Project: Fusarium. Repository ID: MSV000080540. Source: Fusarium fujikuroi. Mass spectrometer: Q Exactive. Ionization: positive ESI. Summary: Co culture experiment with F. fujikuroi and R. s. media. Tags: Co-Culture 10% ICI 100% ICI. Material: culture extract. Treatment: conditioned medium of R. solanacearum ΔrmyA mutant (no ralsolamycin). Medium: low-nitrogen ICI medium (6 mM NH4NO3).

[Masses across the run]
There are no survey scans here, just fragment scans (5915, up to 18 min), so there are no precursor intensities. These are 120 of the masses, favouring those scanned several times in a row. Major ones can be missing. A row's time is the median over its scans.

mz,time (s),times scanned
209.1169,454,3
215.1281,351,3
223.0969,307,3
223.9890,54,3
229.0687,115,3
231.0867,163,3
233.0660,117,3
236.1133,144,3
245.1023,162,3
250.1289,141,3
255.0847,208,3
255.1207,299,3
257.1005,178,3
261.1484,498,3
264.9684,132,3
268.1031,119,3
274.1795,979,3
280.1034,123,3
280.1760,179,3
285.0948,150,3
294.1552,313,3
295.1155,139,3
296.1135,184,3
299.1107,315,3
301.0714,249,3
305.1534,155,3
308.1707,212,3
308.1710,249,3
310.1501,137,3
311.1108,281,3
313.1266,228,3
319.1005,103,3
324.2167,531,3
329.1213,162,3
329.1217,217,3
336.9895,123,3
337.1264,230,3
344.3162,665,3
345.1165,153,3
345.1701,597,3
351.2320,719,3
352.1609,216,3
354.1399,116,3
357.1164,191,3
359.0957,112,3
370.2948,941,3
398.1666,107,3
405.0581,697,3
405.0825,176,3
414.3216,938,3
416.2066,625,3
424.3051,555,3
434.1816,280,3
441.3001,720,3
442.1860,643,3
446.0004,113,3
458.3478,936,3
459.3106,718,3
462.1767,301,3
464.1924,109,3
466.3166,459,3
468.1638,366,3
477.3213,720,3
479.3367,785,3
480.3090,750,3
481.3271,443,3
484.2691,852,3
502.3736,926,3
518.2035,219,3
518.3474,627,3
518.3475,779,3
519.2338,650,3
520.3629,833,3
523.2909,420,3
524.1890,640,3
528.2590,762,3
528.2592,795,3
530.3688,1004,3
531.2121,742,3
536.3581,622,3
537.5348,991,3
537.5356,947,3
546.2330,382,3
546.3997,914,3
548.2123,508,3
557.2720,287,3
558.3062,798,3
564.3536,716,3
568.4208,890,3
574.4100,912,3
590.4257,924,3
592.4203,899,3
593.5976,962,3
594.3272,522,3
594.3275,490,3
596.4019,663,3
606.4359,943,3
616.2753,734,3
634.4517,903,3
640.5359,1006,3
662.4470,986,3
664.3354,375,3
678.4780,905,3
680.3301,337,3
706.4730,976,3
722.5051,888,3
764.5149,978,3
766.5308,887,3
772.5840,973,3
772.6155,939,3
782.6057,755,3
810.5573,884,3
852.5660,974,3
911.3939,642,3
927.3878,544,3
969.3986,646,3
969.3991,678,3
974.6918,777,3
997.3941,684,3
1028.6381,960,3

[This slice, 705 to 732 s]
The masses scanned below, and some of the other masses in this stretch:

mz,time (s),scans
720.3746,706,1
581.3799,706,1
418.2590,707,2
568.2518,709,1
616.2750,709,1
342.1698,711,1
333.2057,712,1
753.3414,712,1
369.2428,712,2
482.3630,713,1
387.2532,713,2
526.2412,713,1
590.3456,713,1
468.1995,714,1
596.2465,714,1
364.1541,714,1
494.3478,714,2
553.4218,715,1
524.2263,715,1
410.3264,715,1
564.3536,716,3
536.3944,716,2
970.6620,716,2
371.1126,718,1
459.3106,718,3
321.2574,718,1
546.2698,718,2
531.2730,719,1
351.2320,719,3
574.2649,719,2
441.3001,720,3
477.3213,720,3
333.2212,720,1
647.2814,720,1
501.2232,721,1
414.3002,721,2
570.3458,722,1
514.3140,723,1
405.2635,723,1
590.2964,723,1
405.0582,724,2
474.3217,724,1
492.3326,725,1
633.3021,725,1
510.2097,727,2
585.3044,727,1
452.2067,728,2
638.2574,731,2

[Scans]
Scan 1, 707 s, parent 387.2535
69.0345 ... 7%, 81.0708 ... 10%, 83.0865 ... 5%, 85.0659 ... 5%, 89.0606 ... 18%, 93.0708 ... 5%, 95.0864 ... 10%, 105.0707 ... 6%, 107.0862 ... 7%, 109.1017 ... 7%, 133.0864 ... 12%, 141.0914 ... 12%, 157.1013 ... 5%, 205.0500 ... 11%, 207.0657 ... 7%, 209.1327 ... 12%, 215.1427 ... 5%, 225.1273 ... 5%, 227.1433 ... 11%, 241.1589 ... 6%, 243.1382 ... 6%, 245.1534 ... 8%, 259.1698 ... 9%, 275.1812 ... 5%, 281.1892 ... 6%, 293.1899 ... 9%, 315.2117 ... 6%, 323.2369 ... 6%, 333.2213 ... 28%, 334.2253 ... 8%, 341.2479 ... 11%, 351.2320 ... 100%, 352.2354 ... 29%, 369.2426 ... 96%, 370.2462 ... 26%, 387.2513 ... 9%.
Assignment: Ion formula C24H35O4+; adduct and structure open. (p = 1.00). Class: Steroids and steroid derivatives.
Peak assignments: 69.0345 C4H5O+; 81.0708 C6H9+; 83.0865 C6H11+; 85.0659 C5H9O+; 93.0708 C7H9+; 95.0864 C7H11+; 105.0707 C8H9+; 107.0862 C8H11+; 109.1017 C8H13+; 141.0914 C8H13O2+; 157.1013 C12H13+; 205.0500 C11H9O4+; 207.0657 C11H11O4+; 209.1327 C16H17+; 225.1273 C16H17O+; 227.1433 C16H19O+; 241.1589 C17H21O+; 243.1382 C16H19O2+; 259.1698 C17H23O2+; 275.1812 C21H23+; 293.1899 C21H25O+; 315.2117 C24H27+; 323.2369 C23H31O+ (CH2O2 + H2O lost); 333.2213 C24H29O+ (3 H2O lost); 341.2479 C23H33O2+ (CH2O2 lost); 351.2320 C24H31O2+ (2 H2O lost); 369.2426 C24H33O3+ (H2O lost); 387.2513 C24H35O4+ (precursor)

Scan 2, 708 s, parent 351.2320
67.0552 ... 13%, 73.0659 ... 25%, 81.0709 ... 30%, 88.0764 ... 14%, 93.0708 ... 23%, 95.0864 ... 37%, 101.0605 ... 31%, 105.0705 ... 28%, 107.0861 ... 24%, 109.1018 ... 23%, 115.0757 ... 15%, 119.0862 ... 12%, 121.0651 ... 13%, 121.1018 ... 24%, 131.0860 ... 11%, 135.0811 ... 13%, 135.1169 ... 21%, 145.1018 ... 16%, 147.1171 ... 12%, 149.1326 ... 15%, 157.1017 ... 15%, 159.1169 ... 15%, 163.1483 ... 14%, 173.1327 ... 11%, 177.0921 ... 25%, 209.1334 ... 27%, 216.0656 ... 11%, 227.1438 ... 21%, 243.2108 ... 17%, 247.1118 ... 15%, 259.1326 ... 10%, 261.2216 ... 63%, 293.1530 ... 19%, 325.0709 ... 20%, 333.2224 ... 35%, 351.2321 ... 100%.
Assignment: Best ion formula, uncertain: C24H31O2+. May be an in-source fragment. (p = 0.88).
Peak assignments: 67.0552 C5H7+; 73.0659 C4H9O+; 81.0709 C6H9+; 93.0708 C7H9+; 95.0864 C7H11+; 101.0605 C5H9O2+; 105.0705 C8H9+; 107.0861 C8H11+; 109.1018 C8H13+; 115.0757 C6H11O2+; 119.0862 C9H11+; 121.0651 C8H9O+; 121.1018 C9H13+; 131.0860 C10H11+; 135.0811 C9H11O+; 135.1169 C10H15+; 145.1018 C11H13+; 147.1171 C11H15+; 149.1326 C11H17+; 157.1017 C12H13+; 159.1169 C12H15+; 163.1483 C12H19+; 173.1327 C13H17+; 177.0921 C11H13O2+; 209.1334 C16H17+; 227.1438 C16H19O+; 243.2108 C18H27+; 333.2224 C24H29O+ (H2O lost); 351.2321 C24H31O2+ (precursor)

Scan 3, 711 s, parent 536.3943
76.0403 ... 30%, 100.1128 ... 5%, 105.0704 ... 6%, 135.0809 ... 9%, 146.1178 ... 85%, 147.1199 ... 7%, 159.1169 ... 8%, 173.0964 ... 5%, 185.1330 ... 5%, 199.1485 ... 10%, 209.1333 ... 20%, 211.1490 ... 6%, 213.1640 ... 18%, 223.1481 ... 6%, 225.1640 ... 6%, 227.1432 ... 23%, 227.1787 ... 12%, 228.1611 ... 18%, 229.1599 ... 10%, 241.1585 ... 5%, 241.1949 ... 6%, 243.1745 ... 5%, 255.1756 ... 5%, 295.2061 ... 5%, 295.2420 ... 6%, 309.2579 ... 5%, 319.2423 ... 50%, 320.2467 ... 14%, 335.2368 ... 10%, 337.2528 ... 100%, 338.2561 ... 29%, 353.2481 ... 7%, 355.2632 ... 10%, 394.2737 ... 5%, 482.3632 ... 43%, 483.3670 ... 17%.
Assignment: Ion formula C31H54NO6+; adduct and structure open. (p = 0.94). Class: Steroids and steroid derivatives.
Peak assignments: 76.0403 C2H6NO2+; 100.1128 C6H14N+; 105.0704 C8H9+; 135.0809 C9H11O+; 146.1178 C7H16NO2+; 159.1169 C12H15+; 173.0964 C12H13O+; 185.1330 C14H17+; 199.1485 C15H19+; 209.1333 C16H17+; 211.1490 C16H19+; 213.1640 C16H21+; 223.1481 C17H19+; 225.1640 C17H21+; 227.1432 C16H19O+; 228.1611 C12H22NO3+; 229.1599 C16H21O+; 241.1585 C17H21O+; 241.1949 C18H25+; 243.1745 C17H23O+; 255.1756 C18H23O+; 482.3632 C31H48NO3+ (3 H2O lost)

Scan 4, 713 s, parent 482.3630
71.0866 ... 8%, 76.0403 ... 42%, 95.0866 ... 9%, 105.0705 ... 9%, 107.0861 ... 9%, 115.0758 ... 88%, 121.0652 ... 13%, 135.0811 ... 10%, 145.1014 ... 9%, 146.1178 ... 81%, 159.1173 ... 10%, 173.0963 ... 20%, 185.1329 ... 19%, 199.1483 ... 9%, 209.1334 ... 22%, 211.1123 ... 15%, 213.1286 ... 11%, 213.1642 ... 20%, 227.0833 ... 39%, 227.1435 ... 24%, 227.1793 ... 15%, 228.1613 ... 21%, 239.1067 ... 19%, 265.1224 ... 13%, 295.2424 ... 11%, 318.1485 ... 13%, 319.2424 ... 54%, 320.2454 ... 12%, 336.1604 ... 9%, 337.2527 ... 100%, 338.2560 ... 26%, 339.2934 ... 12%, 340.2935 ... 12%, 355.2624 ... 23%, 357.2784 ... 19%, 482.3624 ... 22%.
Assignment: Best ion formula, uncertain: C31H48NO3+. Another ion of the same compound would help confirm this. (p = 0.63).
Peak assignments: 71.0866 C5H11+; 76.0403 C2H6NO2+; 95.0866 C7H11+; 105.0705 C8H9+; 107.0861 C8H11+; 115.0758 C6H11O2+; 121.0652 C8H9O+; 135.0811 C9H11O+; 145.1014 C11H13+; 146.1178 C7H16NO2+; 159.1173 C12H15+; 173.0963 C12H13O+; 185.1329 C14H17+; 199.1483 C15H19+; 209.1334 C16H17+; 211.1123 C15H15O+; 213.1286 C15H17O+; 213.1642 C16H21+; 227.1435 C16H19O+; 227.1793 C17H23+; 239.1067 C16H15O2+; 265.1224 C18H17O2+; 295.2424 C22H31+; 319.2424 C24H31+; 337.2527 C24H33O+; 339.2934 C24H37N+•; 482.3624 C31H48NO3+ (precursor)

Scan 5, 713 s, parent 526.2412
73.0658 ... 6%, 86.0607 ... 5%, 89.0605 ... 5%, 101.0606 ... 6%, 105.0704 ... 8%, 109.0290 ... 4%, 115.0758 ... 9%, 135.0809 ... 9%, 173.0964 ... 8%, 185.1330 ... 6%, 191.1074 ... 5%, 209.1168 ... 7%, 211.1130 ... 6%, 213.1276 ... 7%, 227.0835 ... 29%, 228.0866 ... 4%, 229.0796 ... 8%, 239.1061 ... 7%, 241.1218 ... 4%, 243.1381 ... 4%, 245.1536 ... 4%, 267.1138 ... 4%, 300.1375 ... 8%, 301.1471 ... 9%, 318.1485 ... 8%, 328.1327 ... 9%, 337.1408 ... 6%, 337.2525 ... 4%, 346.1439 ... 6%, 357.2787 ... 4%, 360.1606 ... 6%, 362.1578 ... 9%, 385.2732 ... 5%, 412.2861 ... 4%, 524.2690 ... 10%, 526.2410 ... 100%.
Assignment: Small ions: 135.0809 C9H11O+, 115.0758 C6H11O2+, 109.0290 C6H5O2+, 105.0704 C8H9+, 101.0606 C5H9O2+, 89.0605 C4H9O2+, 86.0607 C4H8NO+. Possible markers: 89.0605 (polyethylene glycol unit).

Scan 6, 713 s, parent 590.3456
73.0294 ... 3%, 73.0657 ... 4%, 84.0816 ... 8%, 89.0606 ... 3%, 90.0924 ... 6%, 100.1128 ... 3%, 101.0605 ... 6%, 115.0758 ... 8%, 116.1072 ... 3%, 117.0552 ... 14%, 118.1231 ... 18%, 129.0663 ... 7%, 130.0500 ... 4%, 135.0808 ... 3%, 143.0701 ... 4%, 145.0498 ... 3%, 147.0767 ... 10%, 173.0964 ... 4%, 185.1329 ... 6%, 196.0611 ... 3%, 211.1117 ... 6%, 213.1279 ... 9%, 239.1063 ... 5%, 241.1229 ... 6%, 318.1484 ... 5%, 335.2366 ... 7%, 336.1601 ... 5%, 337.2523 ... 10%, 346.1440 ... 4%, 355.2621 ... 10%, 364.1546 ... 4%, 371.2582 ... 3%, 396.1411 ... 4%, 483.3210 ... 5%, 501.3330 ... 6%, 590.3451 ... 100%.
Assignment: Small ions: 147.0767 C5H11N2O3+, 135.0808 C9H11O+, 130.0500 C5H8NO3+, 129.0663 C5H9N2O2+, 118.1231 C6H16NO+, 117.0552 C5H9O3+, 116.1072 C6H14NO+, 115.0758 C6H11O2+, 101.0605 C5H9O2+, 100.1128 C6H14N+, 90.0924 C4H12NO+, 89.0606 C4H9O2+, 84.0816 C5H10N+, 73.0657 C4H9O+. Possible markers: 89.0606 (polyethylene glycol unit), 84.0816 (lysine or pipecolate immonium).

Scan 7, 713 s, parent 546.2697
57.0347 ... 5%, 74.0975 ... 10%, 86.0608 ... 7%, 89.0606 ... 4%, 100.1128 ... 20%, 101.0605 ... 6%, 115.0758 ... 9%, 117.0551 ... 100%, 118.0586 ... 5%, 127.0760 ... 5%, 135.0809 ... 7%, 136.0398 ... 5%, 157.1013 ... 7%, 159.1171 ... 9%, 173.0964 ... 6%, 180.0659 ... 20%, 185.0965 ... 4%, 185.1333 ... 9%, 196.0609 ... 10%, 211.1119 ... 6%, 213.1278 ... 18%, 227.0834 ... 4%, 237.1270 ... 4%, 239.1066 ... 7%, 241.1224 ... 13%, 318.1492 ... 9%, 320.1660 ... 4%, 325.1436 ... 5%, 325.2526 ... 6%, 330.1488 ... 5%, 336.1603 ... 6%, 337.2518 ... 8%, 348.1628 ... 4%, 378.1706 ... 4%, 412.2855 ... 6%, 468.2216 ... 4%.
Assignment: Best ion formula, uncertain: C29H40NO9+. (p = 0.59).
Peak assignments: 57.0347 C3H5O+; 74.0975 C4H12N+; 86.0608 C4H8NO+; 89.0606 C4H9O2+; 100.1128 C6H14N+; 101.0605 C5H9O2+; 115.0758 C6H11O2+; 117.0551 C5H9O3+; 127.0760 C7H11O2+; 135.0809 C9H11O+; 136.0398 C7H6NO2+; 157.1013 C12H13+; 159.1171 C12H15+; 173.0964 C12H13O+; 180.0659 C9H10NO3+; 185.0965 C13H13O+; 185.1333 C14H17+; 196.0609 C9H10NO4+; 211.1119 C15H15O+; 213.1278 C15H17O+; 239.1066 C16H15O2+; 241.1224 C16H17O2+; 320.1660 C21H22NO2+; 325.1436 C20H21O4+; 325.2526 C23H33O+; 336.1603 C21H22NO3+; 412.2855 C26H38NO3+

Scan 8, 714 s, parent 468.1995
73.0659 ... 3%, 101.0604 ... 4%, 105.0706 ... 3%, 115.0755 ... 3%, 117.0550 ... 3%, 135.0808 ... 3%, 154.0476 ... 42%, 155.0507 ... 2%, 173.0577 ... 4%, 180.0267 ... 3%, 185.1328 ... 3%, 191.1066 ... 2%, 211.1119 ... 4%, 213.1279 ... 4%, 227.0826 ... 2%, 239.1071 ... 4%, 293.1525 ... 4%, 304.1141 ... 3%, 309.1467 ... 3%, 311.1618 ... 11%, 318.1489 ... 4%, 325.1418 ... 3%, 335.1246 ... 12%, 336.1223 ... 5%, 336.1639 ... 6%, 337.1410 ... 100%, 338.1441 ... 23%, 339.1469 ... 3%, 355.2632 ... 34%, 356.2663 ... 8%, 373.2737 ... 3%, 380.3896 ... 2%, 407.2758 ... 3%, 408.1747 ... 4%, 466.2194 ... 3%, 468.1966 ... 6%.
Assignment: Ion C24H31NNaO7+, likely [M+Na]+ of C24H31NO7; structure open. (p = 0.85).
Peak assignments: 101.0604 C5H9O2+; 154.0476 C5H9NNaO3+; 211.1119 C15H15O+; 213.1279 C15H17O+; 293.1525 C18H22NaO2+; 311.1618 C18H24NaO3+; 336.1223 C18H19NNaO4+; 337.1410 C19H22NaO4+; 468.1966 C24H31NNaO7+ (precursor)

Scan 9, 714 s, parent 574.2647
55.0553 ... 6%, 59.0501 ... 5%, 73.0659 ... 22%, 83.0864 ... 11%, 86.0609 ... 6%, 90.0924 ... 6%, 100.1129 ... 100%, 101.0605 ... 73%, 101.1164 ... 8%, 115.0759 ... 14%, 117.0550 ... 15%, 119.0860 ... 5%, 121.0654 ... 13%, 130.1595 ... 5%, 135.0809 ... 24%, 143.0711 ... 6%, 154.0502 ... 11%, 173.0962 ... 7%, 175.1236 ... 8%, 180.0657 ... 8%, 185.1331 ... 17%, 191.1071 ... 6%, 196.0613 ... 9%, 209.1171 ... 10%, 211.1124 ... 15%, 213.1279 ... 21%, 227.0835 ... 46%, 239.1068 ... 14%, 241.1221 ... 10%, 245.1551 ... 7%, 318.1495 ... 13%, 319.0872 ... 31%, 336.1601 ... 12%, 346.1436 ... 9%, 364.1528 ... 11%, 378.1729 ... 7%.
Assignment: Small ions: 154.0502 C7H8NO3+, 143.0711 C7H11O3+, 135.0809 C9H11O+, 130.1595 C8H20N+, 121.0654 C8H9O+, 119.0860 C9H11+, 117.0550 C5H9O3+, 115.0759 C6H11O2+, 101.0605 C5H9O2+, 100.1129 C6H14N+, 90.0924 C4H12NO+, 86.0609 C4H8NO+, 83.0864 C6H11+.

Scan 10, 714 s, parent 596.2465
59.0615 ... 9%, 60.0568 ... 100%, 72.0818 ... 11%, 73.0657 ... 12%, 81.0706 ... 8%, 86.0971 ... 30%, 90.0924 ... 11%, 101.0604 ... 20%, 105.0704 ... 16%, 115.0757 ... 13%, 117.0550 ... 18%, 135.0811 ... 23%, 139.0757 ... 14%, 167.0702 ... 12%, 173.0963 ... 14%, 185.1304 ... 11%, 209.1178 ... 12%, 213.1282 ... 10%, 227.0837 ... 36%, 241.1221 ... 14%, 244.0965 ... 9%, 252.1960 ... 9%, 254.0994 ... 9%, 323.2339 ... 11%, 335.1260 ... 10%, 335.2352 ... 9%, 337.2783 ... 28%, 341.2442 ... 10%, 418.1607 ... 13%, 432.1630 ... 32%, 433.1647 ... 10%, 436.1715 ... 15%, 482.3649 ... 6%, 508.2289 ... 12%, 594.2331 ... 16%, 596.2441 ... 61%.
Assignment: Tentative formulas, best first: C30H39NNaO10+ 0.10. Small ions: 135.0811 C9H11O+, 117.0550 C5H9O3+, 115.0757 C6H11O2+, 105.0704 C8H9+, 101.0604 C5H9O2+, 86.0971 C5H12N+, 81.0706 C6H9+, 73.0657 C4H9O+. Possible markers: 86.0971 (leucine or isoleucine immonium).

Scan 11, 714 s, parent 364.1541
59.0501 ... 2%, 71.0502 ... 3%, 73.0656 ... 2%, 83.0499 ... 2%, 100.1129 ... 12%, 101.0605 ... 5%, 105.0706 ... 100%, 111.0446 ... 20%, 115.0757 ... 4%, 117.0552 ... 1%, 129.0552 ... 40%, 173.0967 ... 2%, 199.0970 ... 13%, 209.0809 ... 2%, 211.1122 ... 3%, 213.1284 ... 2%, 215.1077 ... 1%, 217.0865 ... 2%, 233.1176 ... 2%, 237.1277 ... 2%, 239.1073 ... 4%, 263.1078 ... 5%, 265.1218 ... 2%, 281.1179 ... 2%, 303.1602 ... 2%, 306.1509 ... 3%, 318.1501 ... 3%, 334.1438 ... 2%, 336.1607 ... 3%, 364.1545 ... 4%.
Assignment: Best ion formula, uncertain: C22H22NO4+. (p = 0.65).
Peak assignments: 100.1129 C6H14N+; 101.0605 C5H9O2+; 105.0706 C8H9+; 111.0446 C6H7O2+; 115.0757 C6H11O2+; 129.0552 C6H9O3+; 199.0970 C10H15O4+; 263.1078 C18H15O2+; 364.1545 C22H22NO4+ (precursor)

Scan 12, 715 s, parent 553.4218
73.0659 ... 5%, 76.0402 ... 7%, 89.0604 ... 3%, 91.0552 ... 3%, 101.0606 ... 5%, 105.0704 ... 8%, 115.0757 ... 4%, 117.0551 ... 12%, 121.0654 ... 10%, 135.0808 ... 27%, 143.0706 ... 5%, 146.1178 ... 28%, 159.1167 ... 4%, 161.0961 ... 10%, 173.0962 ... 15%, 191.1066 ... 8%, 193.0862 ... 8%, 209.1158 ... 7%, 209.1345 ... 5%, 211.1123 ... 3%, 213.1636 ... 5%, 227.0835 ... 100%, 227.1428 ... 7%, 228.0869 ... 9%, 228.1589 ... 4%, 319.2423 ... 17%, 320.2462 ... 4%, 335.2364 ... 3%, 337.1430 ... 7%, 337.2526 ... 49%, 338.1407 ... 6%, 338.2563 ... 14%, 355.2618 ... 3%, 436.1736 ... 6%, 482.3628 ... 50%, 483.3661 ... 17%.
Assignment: Ion C31H57N2O6+, likely [M+NH4]+ of C31H53NO6; structure open.

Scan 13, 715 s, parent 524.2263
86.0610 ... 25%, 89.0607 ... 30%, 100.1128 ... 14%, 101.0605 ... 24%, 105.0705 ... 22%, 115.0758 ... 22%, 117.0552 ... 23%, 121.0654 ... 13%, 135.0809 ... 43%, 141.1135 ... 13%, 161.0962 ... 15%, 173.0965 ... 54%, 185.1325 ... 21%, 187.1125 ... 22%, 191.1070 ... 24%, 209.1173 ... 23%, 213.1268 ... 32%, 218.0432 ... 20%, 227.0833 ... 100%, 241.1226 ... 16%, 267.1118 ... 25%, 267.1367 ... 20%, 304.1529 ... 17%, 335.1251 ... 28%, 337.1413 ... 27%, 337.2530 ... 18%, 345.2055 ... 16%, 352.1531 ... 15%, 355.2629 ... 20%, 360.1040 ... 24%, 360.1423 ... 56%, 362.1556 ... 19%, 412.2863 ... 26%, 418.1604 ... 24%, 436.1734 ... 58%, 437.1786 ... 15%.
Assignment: Small ions: 141.1135 C6H13N4+, 135.0809 C9H11O+, 121.0654 C8H9O+, 117.0552 C5H9O3+, 115.0758 C6H11O2+, 105.0705 C8H9+, 101.0605 C5H9O2+, 100.1128 C6H14N+, 89.0607 C4H9O2+, 86.0610 C4H8NO+. Possible markers: 89.0607 (polyethylene glycol unit).

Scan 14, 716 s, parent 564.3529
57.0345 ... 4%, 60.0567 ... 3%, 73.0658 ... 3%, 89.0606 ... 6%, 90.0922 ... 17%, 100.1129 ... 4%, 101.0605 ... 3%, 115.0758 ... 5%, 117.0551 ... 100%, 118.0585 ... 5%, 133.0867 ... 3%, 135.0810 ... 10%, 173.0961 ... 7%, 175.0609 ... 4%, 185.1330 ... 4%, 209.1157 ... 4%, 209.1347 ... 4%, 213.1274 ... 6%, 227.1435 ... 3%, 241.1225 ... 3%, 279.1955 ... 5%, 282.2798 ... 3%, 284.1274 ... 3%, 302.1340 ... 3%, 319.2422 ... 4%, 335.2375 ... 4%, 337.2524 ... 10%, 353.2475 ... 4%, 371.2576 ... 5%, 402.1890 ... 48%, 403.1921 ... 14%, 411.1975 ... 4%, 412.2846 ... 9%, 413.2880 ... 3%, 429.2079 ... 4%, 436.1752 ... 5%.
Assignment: Ion C31H50NO8+, likely [M+H]+ of C31H49NO8; structure open. (p = 0.80). Class: Steroids and steroid derivatives. A better scan would help confirm this.
Peak assignments: 90.0922 C4H12NO+; 100.1129 C6H14N+; 115.0758 C6H11O2+; 117.0551 C5H9O3+; 135.0810 C9H11O+; 173.0961 C12H13O+; 213.1274 C15H17O+; 279.1955 C17H27O3+; 337.2524 C24H33O+; 353.2475 C24H33O2+; 412.2846 C26H38NO3+

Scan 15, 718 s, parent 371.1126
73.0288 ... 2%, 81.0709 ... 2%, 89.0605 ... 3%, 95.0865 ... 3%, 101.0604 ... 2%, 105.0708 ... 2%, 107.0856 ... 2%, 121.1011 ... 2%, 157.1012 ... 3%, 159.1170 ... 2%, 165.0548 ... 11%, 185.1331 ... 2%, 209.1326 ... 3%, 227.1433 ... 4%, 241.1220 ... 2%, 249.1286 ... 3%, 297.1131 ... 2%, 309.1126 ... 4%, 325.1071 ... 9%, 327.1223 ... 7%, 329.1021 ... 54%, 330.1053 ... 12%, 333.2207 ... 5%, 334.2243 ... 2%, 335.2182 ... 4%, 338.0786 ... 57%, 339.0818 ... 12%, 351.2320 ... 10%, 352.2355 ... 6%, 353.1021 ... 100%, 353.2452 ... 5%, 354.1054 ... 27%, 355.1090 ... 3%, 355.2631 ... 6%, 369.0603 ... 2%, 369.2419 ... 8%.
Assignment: Ion C20H19O7+, likely [M+H]+ of C20H18O7; structure open. (p = 0.90).
Peak assignments: 165.0548 C9H9O3+; 325.1071 C19H17O5+ (CH2O2 lost); 329.1021 C18H17O6+ (C2H2O lost); 338.0786 C19H14O6+•; 353.1021 C20H17O6+ (H2O lost)

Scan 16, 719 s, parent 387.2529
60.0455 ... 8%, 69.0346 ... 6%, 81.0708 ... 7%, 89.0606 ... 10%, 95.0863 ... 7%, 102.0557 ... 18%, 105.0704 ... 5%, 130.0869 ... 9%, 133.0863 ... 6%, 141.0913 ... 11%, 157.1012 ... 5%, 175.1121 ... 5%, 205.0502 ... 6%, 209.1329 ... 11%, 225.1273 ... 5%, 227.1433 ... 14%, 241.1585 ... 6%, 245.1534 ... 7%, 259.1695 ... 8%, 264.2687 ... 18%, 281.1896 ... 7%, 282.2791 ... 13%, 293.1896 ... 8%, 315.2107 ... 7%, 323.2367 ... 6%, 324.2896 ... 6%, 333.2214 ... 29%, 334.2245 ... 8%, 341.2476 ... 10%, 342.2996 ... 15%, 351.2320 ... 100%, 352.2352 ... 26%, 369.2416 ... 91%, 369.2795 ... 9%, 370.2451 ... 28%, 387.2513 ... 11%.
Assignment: Ion C24H35O4+, likely [M+H]+ of C24H34O4; structure open.

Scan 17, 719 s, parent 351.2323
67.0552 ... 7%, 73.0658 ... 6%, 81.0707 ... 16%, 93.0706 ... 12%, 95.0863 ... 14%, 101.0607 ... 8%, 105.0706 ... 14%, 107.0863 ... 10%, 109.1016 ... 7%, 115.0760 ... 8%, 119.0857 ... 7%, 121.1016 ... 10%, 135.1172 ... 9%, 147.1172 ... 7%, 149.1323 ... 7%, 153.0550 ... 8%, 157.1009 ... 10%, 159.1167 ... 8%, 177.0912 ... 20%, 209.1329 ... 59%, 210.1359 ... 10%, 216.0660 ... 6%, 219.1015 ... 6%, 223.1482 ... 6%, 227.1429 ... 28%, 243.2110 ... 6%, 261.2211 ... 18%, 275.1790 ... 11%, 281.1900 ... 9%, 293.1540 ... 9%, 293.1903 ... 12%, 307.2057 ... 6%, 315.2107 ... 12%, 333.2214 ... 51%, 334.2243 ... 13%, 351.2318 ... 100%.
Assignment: Best ion formula, uncertain: C24H31O2+. May be an in-source fragment. (p = 0.90).
Peak assignments: 67.0552 C5H7+; 73.0658 C4H9O+; 81.0707 C6H9+; 93.0706 C7H9+; 95.0863 C7H11+; 101.0607 C5H9O2+; 105.0706 C8H9+; 107.0863 C8H11+; 109.1016 C8H13+; 115.0760 C6H11O2+; 119.0857 C9H11+; 121.1016 C9H13+; 135.1172 C10H15+; 147.1172 C11H15+; 149.1323 C11H17+; 157.1009 C12H13+; 159.1167 C12H15+; 177.0912 C11H13O2+; 209.1329 C16H17+; 223.1482 C17H19+; 227.1429 C16H19O+; 243.2110 C18H27+; 281.1900 C20H25O+ (C4H6O lost); 293.1540 C20H21O2+ (C4H10 lost); 293.1903 C21H25O+ (C3H6O lost); 307.2057 C22H27O+ (C2H4O lost); 315.2107 C24H27+ (2 H2O lost); 333.2214 C24H29O+ (H2O lost); 351.2318 C24H31O2+ (precursor)

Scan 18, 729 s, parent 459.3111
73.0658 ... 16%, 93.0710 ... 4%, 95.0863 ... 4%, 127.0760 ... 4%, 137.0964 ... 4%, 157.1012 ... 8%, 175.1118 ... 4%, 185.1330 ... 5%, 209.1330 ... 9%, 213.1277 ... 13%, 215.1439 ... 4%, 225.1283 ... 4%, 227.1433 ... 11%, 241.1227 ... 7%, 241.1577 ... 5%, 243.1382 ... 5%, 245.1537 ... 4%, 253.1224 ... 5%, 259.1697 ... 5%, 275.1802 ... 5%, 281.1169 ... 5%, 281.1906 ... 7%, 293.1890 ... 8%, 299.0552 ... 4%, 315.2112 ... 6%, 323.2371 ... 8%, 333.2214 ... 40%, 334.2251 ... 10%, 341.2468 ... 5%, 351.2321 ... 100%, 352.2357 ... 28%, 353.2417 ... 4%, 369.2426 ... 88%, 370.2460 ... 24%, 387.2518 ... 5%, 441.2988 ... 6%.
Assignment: Best ion formula, uncertain: C28H43O5+. Much of the strong signal is not assigned to this ion.

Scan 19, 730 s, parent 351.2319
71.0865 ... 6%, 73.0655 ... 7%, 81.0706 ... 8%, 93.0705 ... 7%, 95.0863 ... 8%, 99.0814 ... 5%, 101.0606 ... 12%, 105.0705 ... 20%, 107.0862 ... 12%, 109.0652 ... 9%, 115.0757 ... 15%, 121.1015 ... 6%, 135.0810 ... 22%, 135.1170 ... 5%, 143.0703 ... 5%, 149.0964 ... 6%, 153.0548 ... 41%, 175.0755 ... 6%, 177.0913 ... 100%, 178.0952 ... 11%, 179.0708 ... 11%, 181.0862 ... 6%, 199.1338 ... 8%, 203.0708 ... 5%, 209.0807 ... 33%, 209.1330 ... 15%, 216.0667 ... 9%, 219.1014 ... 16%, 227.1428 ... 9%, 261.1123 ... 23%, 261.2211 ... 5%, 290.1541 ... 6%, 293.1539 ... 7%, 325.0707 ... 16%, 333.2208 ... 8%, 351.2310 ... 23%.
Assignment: Best ion formula, uncertain: C24H31O2+. (p = 0.87).
Peak assignments: 71.0865 C5H11+; 73.0655 C4H9O+; 81.0706 C6H9+; 93.0705 C7H9+; 95.0863 C7H11+; 99.0814 C6H11O+; 101.0606 C5H9O2+; 105.0705 C8H9+; 107.0862 C8H11+; 109.0652 C7H9O+; 115.0757 C6H11O2+; 121.1015 C9H13+; 135.0810 C9H11O+; 135.1170 C10H15+; 149.0964 C10H13O+; 175.0755 C11H11O2+; 177.0913 C11H13O2+; 209.1330 C16H17+; 293.1539 C20H21O2+ (C4H10 lost); 351.2310 C24H31O2+ (precursor)

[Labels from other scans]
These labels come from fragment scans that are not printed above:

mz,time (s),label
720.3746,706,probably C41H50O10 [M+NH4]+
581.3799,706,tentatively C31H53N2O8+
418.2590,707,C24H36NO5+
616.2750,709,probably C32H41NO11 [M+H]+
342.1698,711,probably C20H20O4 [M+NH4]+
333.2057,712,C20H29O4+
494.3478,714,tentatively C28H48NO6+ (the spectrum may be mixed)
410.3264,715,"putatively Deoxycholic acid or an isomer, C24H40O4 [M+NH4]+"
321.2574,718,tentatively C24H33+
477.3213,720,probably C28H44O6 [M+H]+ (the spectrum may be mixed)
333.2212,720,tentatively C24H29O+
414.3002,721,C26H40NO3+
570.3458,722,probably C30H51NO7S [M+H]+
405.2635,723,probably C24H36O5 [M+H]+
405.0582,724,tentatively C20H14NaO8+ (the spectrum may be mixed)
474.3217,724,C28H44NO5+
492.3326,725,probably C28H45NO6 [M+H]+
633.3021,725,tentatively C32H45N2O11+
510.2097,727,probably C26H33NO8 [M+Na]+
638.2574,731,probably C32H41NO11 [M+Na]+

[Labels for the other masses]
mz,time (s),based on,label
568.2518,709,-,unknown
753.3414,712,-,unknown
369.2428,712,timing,probably [M+H-H2O]+ of the molecule that gives 387.2532 (C24H34O4)
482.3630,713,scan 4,tentatively C31H48NO3+
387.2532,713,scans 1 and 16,probably C24H34O4 [M+H]+
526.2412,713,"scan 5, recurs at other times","unknown (perhaps background, or a peak's tail)"
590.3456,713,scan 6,unknown
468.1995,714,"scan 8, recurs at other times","probably C24H31NO7 [M+Na]+ (perhaps background, or a peak's tail)"
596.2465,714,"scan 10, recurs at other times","unknown (perhaps background, or a peak's tail)"
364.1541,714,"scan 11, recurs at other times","tentatively C22H22NO4+ (perhaps background, or a peak's tail)"
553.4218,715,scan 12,probably C31H53NO6 [M+NH4]+
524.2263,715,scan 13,unknown
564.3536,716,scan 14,probably C31H49NO8 [M+H]+
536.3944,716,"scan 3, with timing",probably [M+H]+ of the molecule that gives 553.4218 (C31H53NO6)
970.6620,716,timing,probably [2M+NH4]+ of the molecule that gives 477.3213 (C28H44O6)
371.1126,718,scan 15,probably C20H18O7 [M+H]+
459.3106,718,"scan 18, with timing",probably [M+H-H2O]+ of the molecule that gives 477.3213 (C28H44O6)
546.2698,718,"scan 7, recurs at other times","tentatively C29H40NO9+ (perhaps background, or a peak's tail)"
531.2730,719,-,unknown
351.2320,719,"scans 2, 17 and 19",tentatively C24H31O2+
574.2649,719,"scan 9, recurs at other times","unknown (perhaps background, or a peak's tail)"
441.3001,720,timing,probably [M+H-2H2O]+ of the molecule that gives 477.3213 (C28H44O6)
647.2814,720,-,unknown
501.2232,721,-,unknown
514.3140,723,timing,probably [M+Na]+ of the molecule that gives 492.3326 (C28H45NO6)
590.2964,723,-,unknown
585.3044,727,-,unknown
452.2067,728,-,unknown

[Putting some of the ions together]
- At 713 s, 2 masses probably come from one molecule, C24H34O4: 387.2532 [M+H]+ and 369.2428 [M+H-H2O]+.
- At 715 s, 2 masses probably come from one molecule, C31H53NO6: 553.4218 [M+NH4]+ and 536.3944 [M+H]+.
- At 720 s, 4 masses probably come from one molecule, C28H44O6: 477.3213 [M+H]+, 459.3106 [M+H-H2O]+, 441.3001 [M+H-2H2O]+ and 970.6620 [2M+NH4]+.
- At 725 s, 2 masses probably come from one molecule, C28H45NO6: 492.3326 [M+H]+ and 514.3140 [M+Na]+.